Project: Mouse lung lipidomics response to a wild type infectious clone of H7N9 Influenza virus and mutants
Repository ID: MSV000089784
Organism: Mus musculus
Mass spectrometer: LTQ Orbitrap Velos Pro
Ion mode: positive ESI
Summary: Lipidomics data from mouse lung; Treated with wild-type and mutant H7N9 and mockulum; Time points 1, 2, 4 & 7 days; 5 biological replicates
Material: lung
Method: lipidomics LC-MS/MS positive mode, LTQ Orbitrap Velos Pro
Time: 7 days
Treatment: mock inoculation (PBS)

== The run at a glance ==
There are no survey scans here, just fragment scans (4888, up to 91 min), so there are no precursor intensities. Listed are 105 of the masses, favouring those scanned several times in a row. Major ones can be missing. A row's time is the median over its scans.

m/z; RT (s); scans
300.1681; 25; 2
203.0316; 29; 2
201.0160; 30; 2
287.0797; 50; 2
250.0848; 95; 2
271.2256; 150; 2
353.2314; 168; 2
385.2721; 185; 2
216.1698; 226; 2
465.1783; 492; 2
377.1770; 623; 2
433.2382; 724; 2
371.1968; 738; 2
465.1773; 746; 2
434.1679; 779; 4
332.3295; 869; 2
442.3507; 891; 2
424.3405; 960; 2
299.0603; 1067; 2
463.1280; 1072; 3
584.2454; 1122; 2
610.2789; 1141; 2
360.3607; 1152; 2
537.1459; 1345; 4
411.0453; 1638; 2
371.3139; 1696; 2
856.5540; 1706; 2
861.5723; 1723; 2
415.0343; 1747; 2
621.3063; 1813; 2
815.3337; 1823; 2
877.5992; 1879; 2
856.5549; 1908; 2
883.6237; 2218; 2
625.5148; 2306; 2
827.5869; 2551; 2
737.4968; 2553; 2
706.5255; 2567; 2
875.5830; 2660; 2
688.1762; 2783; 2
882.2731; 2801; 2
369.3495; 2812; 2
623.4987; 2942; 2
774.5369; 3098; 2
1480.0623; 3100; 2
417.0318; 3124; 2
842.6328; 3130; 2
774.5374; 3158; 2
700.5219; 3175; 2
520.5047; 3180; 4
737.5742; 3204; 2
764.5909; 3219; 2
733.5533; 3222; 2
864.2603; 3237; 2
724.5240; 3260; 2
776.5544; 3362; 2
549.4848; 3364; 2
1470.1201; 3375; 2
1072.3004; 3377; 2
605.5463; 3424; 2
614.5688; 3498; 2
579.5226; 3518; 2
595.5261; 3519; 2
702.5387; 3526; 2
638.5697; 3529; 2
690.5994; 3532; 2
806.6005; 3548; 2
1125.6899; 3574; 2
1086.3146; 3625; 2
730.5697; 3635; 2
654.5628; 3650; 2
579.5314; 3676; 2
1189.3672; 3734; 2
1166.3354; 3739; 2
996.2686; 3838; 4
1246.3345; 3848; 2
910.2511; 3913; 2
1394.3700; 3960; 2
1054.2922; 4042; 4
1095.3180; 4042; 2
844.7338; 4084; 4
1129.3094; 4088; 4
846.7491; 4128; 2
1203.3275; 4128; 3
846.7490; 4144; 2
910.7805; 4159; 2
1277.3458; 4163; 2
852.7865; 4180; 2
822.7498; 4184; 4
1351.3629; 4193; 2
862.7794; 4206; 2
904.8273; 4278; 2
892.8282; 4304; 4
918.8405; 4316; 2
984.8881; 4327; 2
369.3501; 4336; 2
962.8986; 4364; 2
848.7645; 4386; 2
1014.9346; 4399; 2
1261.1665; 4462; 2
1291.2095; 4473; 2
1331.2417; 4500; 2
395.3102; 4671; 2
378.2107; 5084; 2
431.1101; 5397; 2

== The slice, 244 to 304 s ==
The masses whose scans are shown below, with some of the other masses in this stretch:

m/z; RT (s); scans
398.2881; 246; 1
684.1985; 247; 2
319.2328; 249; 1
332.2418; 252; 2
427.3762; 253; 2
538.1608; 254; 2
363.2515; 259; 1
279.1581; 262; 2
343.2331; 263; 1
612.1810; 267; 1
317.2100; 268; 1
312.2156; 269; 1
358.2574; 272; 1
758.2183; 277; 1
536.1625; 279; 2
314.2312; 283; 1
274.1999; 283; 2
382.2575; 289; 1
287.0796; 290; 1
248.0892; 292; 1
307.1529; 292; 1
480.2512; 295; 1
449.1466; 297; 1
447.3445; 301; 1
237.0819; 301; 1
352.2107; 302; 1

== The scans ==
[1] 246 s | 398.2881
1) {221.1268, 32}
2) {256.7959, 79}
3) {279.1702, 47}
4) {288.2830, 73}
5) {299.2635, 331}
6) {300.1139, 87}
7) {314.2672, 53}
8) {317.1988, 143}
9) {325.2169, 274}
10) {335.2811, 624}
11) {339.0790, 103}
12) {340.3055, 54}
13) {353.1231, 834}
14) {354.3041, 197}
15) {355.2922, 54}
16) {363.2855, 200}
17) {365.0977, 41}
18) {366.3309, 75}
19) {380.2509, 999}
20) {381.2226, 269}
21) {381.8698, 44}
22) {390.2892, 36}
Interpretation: Ion formula probably C22H40NO5+. This scan alone may not settle the call. Some main peaks are unassigned, so the spectrum may be mixed.

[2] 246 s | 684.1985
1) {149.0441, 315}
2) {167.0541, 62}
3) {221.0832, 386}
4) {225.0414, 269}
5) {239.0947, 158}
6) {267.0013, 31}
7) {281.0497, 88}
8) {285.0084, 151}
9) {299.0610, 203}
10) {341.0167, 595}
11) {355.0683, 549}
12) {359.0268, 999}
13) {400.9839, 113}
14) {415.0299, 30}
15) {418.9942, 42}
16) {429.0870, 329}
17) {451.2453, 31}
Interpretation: Reads as siloxane background ion. Confidence 0.95.

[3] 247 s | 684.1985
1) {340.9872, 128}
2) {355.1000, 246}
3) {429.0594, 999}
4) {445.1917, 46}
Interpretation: Reads as siloxane background ion. This scan alone may not settle the call. Confidence 0.93.

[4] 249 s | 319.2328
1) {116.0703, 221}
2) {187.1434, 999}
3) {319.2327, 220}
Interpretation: Ion C14H31N4O4+, likely [M+H]+ of C14H30N4O4; structure open. Confidence 0.86.
Fragment ions: 319.2327: C14H31N4O4+ precursor | 187.1434: C9H19N2O2+ (C5H12N2O2 lost) | 116.0703: C5H10NO2+
Structure candidates for C14H30N4O4 [M+H]+, most likely first: 20% COC(=O)NCCCNCCCCNCCCNC(=O)OC (in silico) | 80% not listed

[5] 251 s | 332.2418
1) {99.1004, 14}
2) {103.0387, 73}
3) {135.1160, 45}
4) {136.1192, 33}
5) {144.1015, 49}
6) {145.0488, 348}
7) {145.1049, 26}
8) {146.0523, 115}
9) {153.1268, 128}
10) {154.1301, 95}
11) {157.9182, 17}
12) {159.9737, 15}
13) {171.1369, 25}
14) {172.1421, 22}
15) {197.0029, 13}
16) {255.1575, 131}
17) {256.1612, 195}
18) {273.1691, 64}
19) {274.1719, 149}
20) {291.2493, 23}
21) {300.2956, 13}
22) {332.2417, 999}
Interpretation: A weak lead: CAR 10:0;O, C17H33NO5, [M+H]+. Confidence 0.58.
Fragment ions: 332.2417: C17H34NO5+ precursor | 273.1691: C14H25O5+ (C3H9N lost) | 255.1575: C14H23O4+ | 171.1369: C10H19O2+ (C7H15NO3 lost) | 153.1268: C10H17O+ (C7H17NO4 lost) | 145.0488: C6H9O4+ (C11H25NO lost) | 144.1015: C7H14NO2+ (C10H20O3 lost) | 135.1160: C10H15+ | 103.0387: C4H7O3+

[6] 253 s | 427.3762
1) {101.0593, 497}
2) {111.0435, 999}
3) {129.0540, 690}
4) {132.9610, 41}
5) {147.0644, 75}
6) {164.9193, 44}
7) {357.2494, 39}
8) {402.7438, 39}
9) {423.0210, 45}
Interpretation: Ion C26H51O4+, likely [M+H]+ of C26H50O4; structure open. Confidence 0.99.
Fragment ions: 147.0644: C6H11O4+ | 129.0540: C6H9O3+ | 111.0435: C6H7O2+ | 101.0593: C5H9O2+
Structure candidates for C26H50O4 [M+H]+, most likely first: 21% bis(8-methylnonyl) hexanedioate, CC(C)CCCCCCCOC(=O)CCCCC(=O)OCCCCCCCC(C)C | 8% didecyl hexanedioate, CCCCCCCCCCOC(=O)CCCCC(=O)OCCCCCCCCCC | 3% bis(5-methyl-2-propan-2-ylhexyl) hexanedioate, CC(C)CCC(COC(=O)CCCCC(=O)OCC(CCC(C)C)C(C)C)C(C)C | 68% not listed

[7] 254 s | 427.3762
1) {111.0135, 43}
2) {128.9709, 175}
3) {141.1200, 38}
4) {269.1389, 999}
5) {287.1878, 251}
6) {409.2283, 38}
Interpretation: Ion formula C26H51O4+; adduct and structure open. This scan alone may not settle the call. Some main peaks are unassigned, so the spectrum may be mixed.

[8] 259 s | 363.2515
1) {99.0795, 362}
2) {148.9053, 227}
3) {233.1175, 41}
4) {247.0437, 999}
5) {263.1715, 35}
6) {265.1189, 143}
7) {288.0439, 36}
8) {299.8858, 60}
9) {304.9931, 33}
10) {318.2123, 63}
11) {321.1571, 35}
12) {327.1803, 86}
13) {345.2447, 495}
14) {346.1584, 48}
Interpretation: Ion formula probably C22H35O4+. Some main peaks are unassigned, so the spectrum may be mixed.

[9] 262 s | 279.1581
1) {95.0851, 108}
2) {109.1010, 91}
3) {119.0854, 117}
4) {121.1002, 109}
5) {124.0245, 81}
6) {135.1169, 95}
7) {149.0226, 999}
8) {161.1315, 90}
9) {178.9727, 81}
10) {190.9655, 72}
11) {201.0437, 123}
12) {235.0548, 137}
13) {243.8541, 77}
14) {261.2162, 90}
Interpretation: Ion C16H23O4+, likely [M+H]+ of C16H22O4; structure open. Confidence 0.85. Likely class: Benzene and substituted derivatives.
Fragment ions: 161.1315: C12H17+ (C4H6O4 lost) | 149.0226: C8H5O3+ (C8H18O lost) | 135.1169: C10H15+ (C6H8O4 lost) | 121.1002: C9H13+ (C7H10O4 lost) | 119.0854: C9H11+ (C7H12O4 lost) | 109.1010: C8H13+ (C8H10O4 lost) | 95.0851: C7H11+ (C9H12O4 lost)
Structure candidates for C16H22O4 [M+H]+, most likely first: 9% Dibutyl phthalate, CCCCOC(=O)c1ccccc1C(=O)OCCCC | 3% Diisobutyl phthalate, CC(C)COC(=O)c1ccccc1C(=O)OCC(C)C | 88% not listed

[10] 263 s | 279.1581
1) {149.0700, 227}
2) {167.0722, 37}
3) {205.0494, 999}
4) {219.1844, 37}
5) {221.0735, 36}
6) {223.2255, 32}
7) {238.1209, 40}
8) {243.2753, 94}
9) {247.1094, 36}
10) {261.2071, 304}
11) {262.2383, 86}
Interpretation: Ion formula C16H23O4+; adduct and structure open. This scan alone may not settle the call. Some main peaks are unassigned, so the spectrum may be mixed.

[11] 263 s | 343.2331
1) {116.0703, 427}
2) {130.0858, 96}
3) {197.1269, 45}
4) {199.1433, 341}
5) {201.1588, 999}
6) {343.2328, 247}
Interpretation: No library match. Candidate ion formulas, none certain: C16H31N4O4+ 0.11. Small ions: 130.0858 C6H12NO2+, 116.0703 C5H10NO2+.

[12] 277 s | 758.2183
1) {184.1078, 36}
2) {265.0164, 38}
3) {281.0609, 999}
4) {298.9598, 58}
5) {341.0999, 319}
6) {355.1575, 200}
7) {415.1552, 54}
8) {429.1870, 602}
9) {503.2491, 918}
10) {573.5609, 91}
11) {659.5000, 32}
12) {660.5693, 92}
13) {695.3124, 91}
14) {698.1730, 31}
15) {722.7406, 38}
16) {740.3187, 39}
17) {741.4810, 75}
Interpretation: Reads as siloxane background ion. This scan alone may not settle the call. Confidence 0.93.

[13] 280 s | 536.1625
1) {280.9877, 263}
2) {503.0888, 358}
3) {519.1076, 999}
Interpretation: Reads as siloxane background ion. This scan alone may not settle the call. Confidence 0.93.

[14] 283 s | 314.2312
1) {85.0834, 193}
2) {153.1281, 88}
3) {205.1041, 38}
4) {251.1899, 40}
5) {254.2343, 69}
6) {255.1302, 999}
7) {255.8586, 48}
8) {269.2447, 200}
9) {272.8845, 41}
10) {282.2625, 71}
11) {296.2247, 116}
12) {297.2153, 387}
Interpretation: Ion formula C17H32NO4+; adduct and structure open. This scan alone may not settle the call. Some main peaks are unassigned, so the spectrum may be mixed.

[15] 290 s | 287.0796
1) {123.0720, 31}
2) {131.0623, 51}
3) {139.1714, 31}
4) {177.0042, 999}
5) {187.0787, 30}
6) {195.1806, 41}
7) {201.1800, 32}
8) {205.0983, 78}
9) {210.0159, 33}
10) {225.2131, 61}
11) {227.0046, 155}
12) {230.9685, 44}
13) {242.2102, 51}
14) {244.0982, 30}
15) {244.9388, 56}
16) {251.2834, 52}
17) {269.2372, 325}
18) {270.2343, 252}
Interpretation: Ion formula C9H21O6P2+; adduct and structure open. This scan alone may not settle the call. Some main peaks are unassigned, so the spectrum may be mixed.

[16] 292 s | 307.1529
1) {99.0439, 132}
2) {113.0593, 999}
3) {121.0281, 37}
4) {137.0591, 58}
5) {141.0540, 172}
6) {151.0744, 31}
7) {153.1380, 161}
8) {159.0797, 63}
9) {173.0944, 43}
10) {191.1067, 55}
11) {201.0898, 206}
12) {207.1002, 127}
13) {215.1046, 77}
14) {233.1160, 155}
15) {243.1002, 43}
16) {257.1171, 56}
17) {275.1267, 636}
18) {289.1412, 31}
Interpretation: Ion formula probably C17H23O5+. Confidence 0.74.
Fragment ions: 275.1267: C16H19O4+ (CH4O lost) | 257.1171: C16H17O3+ | 243.1002: C15H15O3+ | 233.1160: C14H17O3+ (C3H6O2 lost) | 207.1002: C12H15O3+ (C5H8O2 lost) | 201.0898: C13H13O2+ (C4H10O3 lost) | 191.1067: C12H15O2+ (C5H8O3 lost) | 159.0797: C11H11O+ (C6H12O4 lost) | 141.0540: C7H9O3+ (C10H14O2 lost) | 137.0591: C8H9O2+ (C9H14O3 lost) | 113.0593: C6H9O2+ (C11H14O3 lost) | 99.0439: C5H7O2+

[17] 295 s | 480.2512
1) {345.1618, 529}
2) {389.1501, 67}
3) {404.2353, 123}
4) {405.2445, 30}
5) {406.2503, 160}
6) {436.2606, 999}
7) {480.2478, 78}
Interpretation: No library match. Candidate ion formulas, none certain: C32H34NO3+ 0.70. Top candidate: [M+H]+ of C32H33NO3. If C32H34NO3+: fragment formulas: 436.2606 C31H34NO+, 406.2503 C30H32N+, 404.2353 C30H30N+, 345.1618 C27H21+. Precursor loses C2H2O3 to 406.2503.

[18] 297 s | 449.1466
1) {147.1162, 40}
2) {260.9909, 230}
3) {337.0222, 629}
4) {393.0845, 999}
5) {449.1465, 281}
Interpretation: Ion formula probably C19H31O8P2+. This scan alone may not settle the call. Confidence 0.71.
Fragment ions: 449.1465: C19H31O8P2+ precursor | 393.0845: C15H23O8P2+ (C4H8 lost) | 337.0222: C11H15O8P2+ (C8H16 lost) | 260.9909: C5H11O8P2+ (C14H20 lost)
Structure candidates for C19H30O8P2 [M+H]+, most likely first: 32% CC(C)(C)c1ccc(OP2(=O)OCC3(COP(=O)(O)OC3)CO2)c(C(C)(C)C)c1 | 68% not listed

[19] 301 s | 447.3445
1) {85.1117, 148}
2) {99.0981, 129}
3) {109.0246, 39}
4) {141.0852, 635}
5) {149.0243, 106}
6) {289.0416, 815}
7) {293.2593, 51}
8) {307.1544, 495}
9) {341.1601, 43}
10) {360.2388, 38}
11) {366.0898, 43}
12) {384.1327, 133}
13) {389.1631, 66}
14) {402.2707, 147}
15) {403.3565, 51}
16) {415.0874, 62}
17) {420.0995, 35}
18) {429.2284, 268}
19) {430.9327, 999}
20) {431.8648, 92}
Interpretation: Ion formula probably C28H47O4+. Some main peaks are unassigned, so the spectrum may be mixed.

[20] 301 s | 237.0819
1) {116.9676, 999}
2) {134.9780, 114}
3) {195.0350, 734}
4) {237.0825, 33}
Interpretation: Reads as inorganic or metal-containing ion. Confidence 0.93.

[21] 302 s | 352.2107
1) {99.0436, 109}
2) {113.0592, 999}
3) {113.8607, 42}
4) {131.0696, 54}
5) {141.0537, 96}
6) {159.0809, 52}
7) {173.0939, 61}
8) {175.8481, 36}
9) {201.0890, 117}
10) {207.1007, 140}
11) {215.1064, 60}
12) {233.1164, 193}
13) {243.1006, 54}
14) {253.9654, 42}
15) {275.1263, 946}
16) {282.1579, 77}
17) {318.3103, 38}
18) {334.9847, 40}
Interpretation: Ion formula probably C19H30NO5+. Confidence 0.72.
Fragment ions: 275.1263: C16H19O4+ | 233.1164: C14H17O3+ (C5H13NO2 lost) | 207.1007: C12H15O3+ (C7H15NO2 lost) | 141.0537: C7H9O3+ | 131.0696: C6H11O3+ | 113.0592: C6H9O2+ | 99.0436: C5H7O2+

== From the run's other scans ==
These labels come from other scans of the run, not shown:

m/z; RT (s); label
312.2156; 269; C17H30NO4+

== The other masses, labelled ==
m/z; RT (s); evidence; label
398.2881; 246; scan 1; tentatively C22H40NO5+ (the spectrum may be mixed)
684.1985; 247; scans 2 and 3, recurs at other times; probably a siloxane background ion (perhaps background, or a peak's tail)
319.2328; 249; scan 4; probably C14H30N4O4 [M+H]+
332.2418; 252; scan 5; tentatively CAR 10:0;O, C17H33NO5 [M+H]+
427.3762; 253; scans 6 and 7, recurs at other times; probably C26H50O4 [M+H]+ (perhaps background, or a peak's tail)
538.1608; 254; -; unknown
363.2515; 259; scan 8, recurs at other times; tentatively C22H35O4+ (the spectrum may be mixed) (perhaps background, or a peak's tail)
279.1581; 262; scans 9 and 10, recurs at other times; probably C16H22O4 [M+H]+ (perhaps background, or a peak's tail)
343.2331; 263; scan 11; unknown
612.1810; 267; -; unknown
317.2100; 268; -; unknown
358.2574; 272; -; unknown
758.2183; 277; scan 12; probably a siloxane background ion
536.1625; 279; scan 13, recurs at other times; probably a siloxane background ion (perhaps background, or a peak's tail)
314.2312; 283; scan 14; probably C17H32NO4+ (the spectrum may be mixed)
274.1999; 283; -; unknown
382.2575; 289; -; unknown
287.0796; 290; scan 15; probably C9H21O6P2+ (the spectrum may be mixed)
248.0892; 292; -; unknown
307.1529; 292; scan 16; tentatively C17H23O5+
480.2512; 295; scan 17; unknown
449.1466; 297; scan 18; tentatively C19H31O8P2+
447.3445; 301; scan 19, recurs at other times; tentatively C28H47O4+ (the spectrum may be mixed) (perhaps background, or a peak's tail)
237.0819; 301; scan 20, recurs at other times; probably an inorganic or metal-containing ion (perhaps background, or a peak's tail)
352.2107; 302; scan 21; tentatively C19H30NO5+